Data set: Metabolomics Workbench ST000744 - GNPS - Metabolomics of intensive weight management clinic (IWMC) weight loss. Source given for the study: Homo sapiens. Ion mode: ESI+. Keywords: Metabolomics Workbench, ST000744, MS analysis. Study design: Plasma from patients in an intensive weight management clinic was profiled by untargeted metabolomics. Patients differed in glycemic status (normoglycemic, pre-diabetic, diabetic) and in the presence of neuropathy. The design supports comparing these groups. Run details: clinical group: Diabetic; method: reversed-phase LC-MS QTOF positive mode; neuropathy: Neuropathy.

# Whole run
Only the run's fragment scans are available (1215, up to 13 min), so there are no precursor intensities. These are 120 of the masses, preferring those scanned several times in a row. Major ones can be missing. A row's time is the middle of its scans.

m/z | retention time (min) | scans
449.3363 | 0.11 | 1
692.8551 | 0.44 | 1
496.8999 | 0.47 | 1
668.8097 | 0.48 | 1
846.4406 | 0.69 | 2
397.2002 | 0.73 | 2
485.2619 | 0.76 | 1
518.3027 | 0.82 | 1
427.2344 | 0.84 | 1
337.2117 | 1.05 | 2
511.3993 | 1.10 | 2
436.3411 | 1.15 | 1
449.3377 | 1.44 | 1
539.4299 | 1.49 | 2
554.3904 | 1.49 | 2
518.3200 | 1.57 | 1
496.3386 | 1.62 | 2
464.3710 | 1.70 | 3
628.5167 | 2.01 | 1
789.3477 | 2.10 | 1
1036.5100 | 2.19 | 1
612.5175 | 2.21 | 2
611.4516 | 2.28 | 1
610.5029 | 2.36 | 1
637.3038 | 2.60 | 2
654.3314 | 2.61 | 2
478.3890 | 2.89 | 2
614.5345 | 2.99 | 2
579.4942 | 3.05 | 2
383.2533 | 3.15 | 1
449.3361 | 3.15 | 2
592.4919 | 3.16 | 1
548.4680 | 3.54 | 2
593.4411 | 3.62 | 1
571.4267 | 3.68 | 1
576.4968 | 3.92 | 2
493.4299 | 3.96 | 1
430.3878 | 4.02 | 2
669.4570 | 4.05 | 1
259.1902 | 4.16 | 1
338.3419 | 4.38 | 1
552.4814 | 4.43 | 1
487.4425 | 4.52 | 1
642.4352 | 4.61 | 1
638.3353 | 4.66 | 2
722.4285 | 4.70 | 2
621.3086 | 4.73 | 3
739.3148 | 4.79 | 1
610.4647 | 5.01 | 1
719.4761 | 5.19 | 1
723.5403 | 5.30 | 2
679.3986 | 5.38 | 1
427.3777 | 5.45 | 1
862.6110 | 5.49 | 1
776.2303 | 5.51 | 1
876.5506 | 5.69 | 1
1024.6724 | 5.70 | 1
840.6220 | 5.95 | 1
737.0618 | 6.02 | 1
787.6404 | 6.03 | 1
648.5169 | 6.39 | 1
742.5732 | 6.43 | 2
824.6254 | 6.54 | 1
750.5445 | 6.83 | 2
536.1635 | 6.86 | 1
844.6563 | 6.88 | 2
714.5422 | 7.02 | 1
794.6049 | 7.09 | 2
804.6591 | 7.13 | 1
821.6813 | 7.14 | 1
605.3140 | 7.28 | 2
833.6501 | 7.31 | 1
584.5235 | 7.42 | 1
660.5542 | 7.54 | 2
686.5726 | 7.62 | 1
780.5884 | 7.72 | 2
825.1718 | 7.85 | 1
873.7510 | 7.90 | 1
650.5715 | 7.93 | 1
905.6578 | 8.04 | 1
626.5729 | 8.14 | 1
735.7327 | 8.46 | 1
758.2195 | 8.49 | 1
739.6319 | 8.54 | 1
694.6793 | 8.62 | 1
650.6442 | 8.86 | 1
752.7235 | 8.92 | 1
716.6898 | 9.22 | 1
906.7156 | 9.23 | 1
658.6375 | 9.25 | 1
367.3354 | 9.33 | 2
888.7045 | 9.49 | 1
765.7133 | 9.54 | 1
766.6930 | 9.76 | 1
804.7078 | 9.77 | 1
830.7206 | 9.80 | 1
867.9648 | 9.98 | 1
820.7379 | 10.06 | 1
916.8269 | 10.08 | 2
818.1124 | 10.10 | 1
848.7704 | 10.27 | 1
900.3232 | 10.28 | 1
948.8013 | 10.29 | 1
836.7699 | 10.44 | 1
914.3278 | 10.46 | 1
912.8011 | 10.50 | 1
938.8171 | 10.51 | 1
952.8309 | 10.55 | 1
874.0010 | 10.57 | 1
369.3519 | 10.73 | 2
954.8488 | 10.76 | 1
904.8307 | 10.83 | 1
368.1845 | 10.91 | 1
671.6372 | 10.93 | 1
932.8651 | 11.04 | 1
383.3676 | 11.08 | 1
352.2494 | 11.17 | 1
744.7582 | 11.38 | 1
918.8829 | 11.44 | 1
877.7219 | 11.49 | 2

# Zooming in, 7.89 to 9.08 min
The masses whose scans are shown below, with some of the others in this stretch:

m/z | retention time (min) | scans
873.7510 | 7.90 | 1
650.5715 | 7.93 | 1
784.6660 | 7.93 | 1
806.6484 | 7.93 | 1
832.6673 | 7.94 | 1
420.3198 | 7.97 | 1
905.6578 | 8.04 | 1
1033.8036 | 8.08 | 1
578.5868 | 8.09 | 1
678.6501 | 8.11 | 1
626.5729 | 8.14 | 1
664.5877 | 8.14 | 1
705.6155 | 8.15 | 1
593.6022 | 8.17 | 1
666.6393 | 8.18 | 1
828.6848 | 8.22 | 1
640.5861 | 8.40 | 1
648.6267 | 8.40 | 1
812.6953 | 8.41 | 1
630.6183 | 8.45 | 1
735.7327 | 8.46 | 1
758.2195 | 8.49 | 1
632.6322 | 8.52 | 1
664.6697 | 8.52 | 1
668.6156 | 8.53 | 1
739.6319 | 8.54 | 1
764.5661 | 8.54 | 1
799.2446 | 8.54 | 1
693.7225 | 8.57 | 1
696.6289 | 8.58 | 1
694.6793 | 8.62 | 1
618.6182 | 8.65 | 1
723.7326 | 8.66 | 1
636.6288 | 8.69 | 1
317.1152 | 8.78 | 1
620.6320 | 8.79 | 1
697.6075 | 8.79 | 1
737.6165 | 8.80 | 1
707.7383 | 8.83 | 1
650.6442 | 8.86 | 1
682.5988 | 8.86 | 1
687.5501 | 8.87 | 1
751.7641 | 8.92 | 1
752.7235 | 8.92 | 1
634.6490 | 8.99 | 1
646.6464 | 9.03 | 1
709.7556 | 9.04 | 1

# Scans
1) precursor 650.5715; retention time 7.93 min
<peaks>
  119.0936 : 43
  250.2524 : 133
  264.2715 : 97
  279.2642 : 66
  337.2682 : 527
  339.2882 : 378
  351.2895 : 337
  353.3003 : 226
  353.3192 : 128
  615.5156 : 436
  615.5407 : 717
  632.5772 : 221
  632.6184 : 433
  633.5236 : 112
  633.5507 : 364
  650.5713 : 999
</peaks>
Ion formula probably C40H76NO5+. A better scan would help confirm this.

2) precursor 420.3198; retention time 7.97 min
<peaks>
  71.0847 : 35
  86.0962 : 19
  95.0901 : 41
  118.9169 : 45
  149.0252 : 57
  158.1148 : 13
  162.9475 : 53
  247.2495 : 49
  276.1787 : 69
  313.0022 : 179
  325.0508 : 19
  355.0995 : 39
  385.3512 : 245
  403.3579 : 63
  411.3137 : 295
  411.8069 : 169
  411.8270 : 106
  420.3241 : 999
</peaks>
Small ions: 86.0962 C5H12N+, 71.0847 C5H11+. Formula: undetermined. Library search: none.

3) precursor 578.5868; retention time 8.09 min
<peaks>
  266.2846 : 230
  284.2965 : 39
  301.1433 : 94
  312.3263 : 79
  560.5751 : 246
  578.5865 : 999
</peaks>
Ion formula C38H76NO2+; adduct and structure open.
Peak assignments:
266.2846 C18H36N+
284.2965 C18H38NO+
312.3263 C20H42NO+
560.5751 C38H74NO+ loss of H2O
578.5865 precursor

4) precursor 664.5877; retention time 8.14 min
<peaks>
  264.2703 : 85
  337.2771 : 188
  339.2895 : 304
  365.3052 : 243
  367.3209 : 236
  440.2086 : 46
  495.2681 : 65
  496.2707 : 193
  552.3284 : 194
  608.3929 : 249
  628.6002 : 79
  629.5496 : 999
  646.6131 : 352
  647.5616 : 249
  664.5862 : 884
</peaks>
diacylglycerol; DG 38:3; C41H74O5; [M+NH4]+. Sum composition; the individual chains are not resolved.
Peak assignments:
337.2771 C24H35N+•
339.2895 C21H39O3+
365.3052 C23H41O3+
367.3209 C23H43O3+
629.5496 C41H73O4+ loss of H2O + NH3
647.5616 C41H75O5+ loss of NH3
664.5862 precursor

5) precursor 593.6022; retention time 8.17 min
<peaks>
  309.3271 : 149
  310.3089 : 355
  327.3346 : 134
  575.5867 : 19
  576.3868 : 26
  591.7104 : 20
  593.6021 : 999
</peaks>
Likely CCCCCCCCCCCCCCCCCC(=O)NCCNC(=O)CCCCCCCCCCCCCCCCC or a close isomer (C38H76N2O2, [M+H]+). Class: Fatty Acyls.
Peak assignments:
309.3271 C20H41N2+
310.3089 C20H40NO+
327.3346 C20H43N2O+
575.5867 C38H75N2O+ loss of H2O
593.6021 precursor

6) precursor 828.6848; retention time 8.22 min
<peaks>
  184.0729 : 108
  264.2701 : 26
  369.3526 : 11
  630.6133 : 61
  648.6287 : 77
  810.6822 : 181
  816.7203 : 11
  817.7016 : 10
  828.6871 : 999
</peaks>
Lipid HexCer 42:1;O3 (C48H93NO9, [M+H]+), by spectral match. Sum composition; the individual chains are not resolved.
Peak assignments:
264.2701 C18H34N+
810.6822 C48H92NO8+ loss of H2O
828.6871 precursor

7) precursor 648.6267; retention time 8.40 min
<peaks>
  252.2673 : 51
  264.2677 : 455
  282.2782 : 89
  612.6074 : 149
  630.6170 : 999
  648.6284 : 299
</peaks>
Lipid: Cer 18:1;O2/24:1 (C42H81NO3, [M+H]+).
Peak assignments:
252.2673 C17H34N+
264.2677 C18H34N+
282.2782 C18H36NO+
612.6074 C42H78NO+ loss of 2 H2O
630.6170 C42H80NO2+ loss of H2O
648.6284 precursor

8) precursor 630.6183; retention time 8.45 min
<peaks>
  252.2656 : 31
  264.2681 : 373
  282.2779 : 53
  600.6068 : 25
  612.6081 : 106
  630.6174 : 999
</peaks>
Elutes with scan 7, and together they fit one molecule, C42H81NO3, as [M+H]+ there and [M+H-H2O]+ here. That would make the ion C42H80NO2+.
Peak assignments:
264.2681 C18H34N+
282.2779 C18H36NO+
600.6068 C41H78NO+ loss of CH2O
612.6081 C42H78NO+ loss of H2O
630.6174 precursor

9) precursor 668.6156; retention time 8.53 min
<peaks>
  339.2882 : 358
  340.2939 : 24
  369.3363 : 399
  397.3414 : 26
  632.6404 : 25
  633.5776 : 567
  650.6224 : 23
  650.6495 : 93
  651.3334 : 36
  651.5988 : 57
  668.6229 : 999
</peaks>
diacylglycerol; DG 18:1_20:0; C41H78O5; [M+NH4]+.
Peak assignments:
339.2882 C21H39O3+
369.3363 C23H45O3+
633.5776 C41H77O4+ loss of H2O + NH3
668.6229 precursor

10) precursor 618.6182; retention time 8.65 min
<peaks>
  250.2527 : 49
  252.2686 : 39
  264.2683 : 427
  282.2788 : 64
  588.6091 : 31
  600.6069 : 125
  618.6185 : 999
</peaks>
Ion formula C41H80NO2+; adduct and structure open.
Peak assignments:
250.2527 C17H32N+
252.2686 C17H34N+
264.2683 C18H34N+
282.2788 C18H36NO+
588.6091 C40H78NO+ loss of CH2O
600.6069 C41H78NO+ loss of H2O
618.6185 precursor

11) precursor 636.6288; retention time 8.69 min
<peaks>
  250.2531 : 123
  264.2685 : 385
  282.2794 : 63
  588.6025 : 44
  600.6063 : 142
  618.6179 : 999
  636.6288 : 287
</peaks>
Fragments are those of a ceramide. Mass fits Cer 41:1;O2, C41H81NO3, as [M+H]+.
Peak assignments:
250.2531 C17H32N+
264.2685 C18H34N+
282.2794 C18H36NO+
600.6063 C41H78NO+ loss of 2 H2O
618.6179 C41H80NO2+ loss of H2O
636.6288 precursor

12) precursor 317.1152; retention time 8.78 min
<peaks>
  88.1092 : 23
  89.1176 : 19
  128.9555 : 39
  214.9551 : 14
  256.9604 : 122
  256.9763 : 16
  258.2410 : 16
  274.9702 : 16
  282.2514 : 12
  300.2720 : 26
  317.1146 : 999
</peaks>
Ion formula probably C16H22KO4+. Another ion of the same compound would help confirm this.

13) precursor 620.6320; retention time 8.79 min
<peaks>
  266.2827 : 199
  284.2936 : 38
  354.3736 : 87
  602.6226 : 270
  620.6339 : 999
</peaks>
Ion formula C41H82NO2+; adduct and structure open. Class: Sphingolipids.
Ranked candidates for C41H81NO2 [M+H]+:
0.21 CCCCCCCCCCCCCC=CC(O)C(C)NC(=O)CCCCCCCCCCCCCCCCCCCCCC (in silico)
0.79 something else
Peak assignments:
266.2827 C18H36N+
284.2936 C18H38NO+
354.3736 C23H48NO+
602.6226 C41H80NO+ loss of H2O
620.6339 precursor

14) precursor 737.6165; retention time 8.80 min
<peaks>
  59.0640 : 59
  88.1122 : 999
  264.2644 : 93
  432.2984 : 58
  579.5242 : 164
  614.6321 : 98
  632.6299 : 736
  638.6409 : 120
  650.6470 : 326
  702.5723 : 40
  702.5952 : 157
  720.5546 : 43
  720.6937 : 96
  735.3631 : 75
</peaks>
Ion formula probably C47H81N2O4+. Another ion of the same compound would help confirm this.

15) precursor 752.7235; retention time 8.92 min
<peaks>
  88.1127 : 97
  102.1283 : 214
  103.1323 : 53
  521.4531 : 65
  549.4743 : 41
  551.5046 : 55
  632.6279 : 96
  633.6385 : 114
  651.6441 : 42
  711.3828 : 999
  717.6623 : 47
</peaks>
Small ions: 102.1283 C6H16N+, 88.1127 C5H14N+. Formula: undetermined. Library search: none.

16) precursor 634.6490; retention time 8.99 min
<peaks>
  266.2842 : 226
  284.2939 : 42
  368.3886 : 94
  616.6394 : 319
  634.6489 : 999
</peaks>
Ion formula C42H84NO2+; adduct and structure open.
Peak assignments:
266.2842 C18H36N+
284.2939 C18H38NO+
368.3886 C24H50NO+
616.6394 C42H82NO+ loss of H2O
634.6489 precursor

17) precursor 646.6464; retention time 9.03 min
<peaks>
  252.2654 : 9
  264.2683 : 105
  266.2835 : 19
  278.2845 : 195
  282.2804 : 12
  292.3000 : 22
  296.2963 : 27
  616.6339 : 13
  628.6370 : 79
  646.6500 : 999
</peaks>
Ion formula C43H84NO2+; adduct and structure open.
Peak assignments:
264.2683 C18H34N+
266.2835 C18H36N+
278.2845 C19H36N+
282.2804 C18H36NO+
292.3000 C20H38N+
296.2963 C19H38NO+
628.6370 C43H82NO+ loss of H2O
646.6500 precursor

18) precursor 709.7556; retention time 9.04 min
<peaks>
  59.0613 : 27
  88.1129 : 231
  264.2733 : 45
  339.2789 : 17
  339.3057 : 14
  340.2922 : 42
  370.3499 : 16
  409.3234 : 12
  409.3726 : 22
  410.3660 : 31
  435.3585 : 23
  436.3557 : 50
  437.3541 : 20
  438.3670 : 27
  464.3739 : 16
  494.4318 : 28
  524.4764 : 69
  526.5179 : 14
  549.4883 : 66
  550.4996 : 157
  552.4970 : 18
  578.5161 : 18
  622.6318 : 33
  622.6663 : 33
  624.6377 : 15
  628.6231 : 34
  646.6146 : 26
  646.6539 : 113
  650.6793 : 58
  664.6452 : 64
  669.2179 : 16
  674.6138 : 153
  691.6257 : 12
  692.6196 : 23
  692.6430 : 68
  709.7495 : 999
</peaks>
Precursor loses C3H9N to 650.6793. Small ions: 88.1129 C5H14N+, 59.0613 C2H7N2+. Formula: undetermined. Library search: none.

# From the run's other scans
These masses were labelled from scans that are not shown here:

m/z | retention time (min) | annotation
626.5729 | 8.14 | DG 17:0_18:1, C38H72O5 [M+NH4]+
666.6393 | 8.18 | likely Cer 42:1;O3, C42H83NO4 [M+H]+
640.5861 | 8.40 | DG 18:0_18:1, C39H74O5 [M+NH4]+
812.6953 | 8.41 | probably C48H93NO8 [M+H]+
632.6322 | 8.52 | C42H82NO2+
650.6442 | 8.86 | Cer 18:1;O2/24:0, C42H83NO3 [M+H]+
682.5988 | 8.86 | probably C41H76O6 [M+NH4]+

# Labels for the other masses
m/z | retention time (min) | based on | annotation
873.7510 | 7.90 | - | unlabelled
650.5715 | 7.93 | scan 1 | tentatively C40H76NO5+
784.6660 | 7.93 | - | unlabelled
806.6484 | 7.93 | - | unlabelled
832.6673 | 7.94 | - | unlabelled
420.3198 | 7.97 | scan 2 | unlabelled
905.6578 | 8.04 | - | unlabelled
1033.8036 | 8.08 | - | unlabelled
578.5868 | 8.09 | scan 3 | C38H76NO2+
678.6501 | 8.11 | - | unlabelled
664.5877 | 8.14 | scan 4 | DG 38:3, C41H74O5 [M+NH4]+
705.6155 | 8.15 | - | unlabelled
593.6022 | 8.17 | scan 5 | likely CCCCCCCCCCCCCCCCCC(=O)NCCNC(=O)CCCCCCCCCCCCCCCCC or an isomer, C38H76N2O2 [M+H]+, usually a lab contaminant
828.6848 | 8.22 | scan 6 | putatively HexCer 42:1;O3, C48H93NO9 [M+H]+
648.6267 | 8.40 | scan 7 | Cer 18:1;O2/24:1, C42H81NO3 [M+H]+
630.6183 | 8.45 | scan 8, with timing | probably [M+H-H2O]+ of the molecule that gives 648.6267 (Cer 18:1;O2/24:1)
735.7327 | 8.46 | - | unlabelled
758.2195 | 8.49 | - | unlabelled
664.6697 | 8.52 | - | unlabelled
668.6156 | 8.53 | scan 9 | DG 18:1_20:0, C41H78O5 [M+NH4]+
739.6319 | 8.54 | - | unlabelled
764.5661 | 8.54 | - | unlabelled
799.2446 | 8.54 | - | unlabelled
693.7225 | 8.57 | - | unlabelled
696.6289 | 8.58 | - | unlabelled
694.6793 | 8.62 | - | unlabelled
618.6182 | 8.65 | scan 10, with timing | probably [M+H-H2O]+ of the molecule that gives 636.6288 (Cer 41:1;O2)
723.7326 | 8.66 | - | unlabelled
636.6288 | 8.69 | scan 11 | Cer 41:1;O2, C41H81NO3 [M+H]+
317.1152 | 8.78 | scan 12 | tentatively C16H22KO4+
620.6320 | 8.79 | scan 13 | C41H82NO2+
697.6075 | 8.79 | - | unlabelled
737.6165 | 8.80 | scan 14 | tentatively C47H81N2O4+
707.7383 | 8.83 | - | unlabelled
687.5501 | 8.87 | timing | probably [M+Na]+ of the molecule that gives 682.5988 (C41H76O6)
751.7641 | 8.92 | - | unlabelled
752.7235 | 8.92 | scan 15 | unlabelled
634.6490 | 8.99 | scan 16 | C42H84NO2+
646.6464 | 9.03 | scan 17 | C43H84NO2+
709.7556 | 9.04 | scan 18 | unlabelled

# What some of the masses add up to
- At 8.40 min, 2 masses probably come from one molecule, Cer 18:1;O2/24:1 (C42H81NO3): 648.6267 [M+H]+ and 630.6183 [M+H-H2O]+.
- At 8.69 min, 2 masses probably come from one molecule, Cer 41:1;O2 (C41H81NO3): 636.6288 [M+H]+ and 618.6182 [M+H-H2O]+.
- At 8.86 min, 2 masses probably come from one molecule, C41H76O6: 682.5988 [M+NH4]+ and 687.5501 [M+Na]+.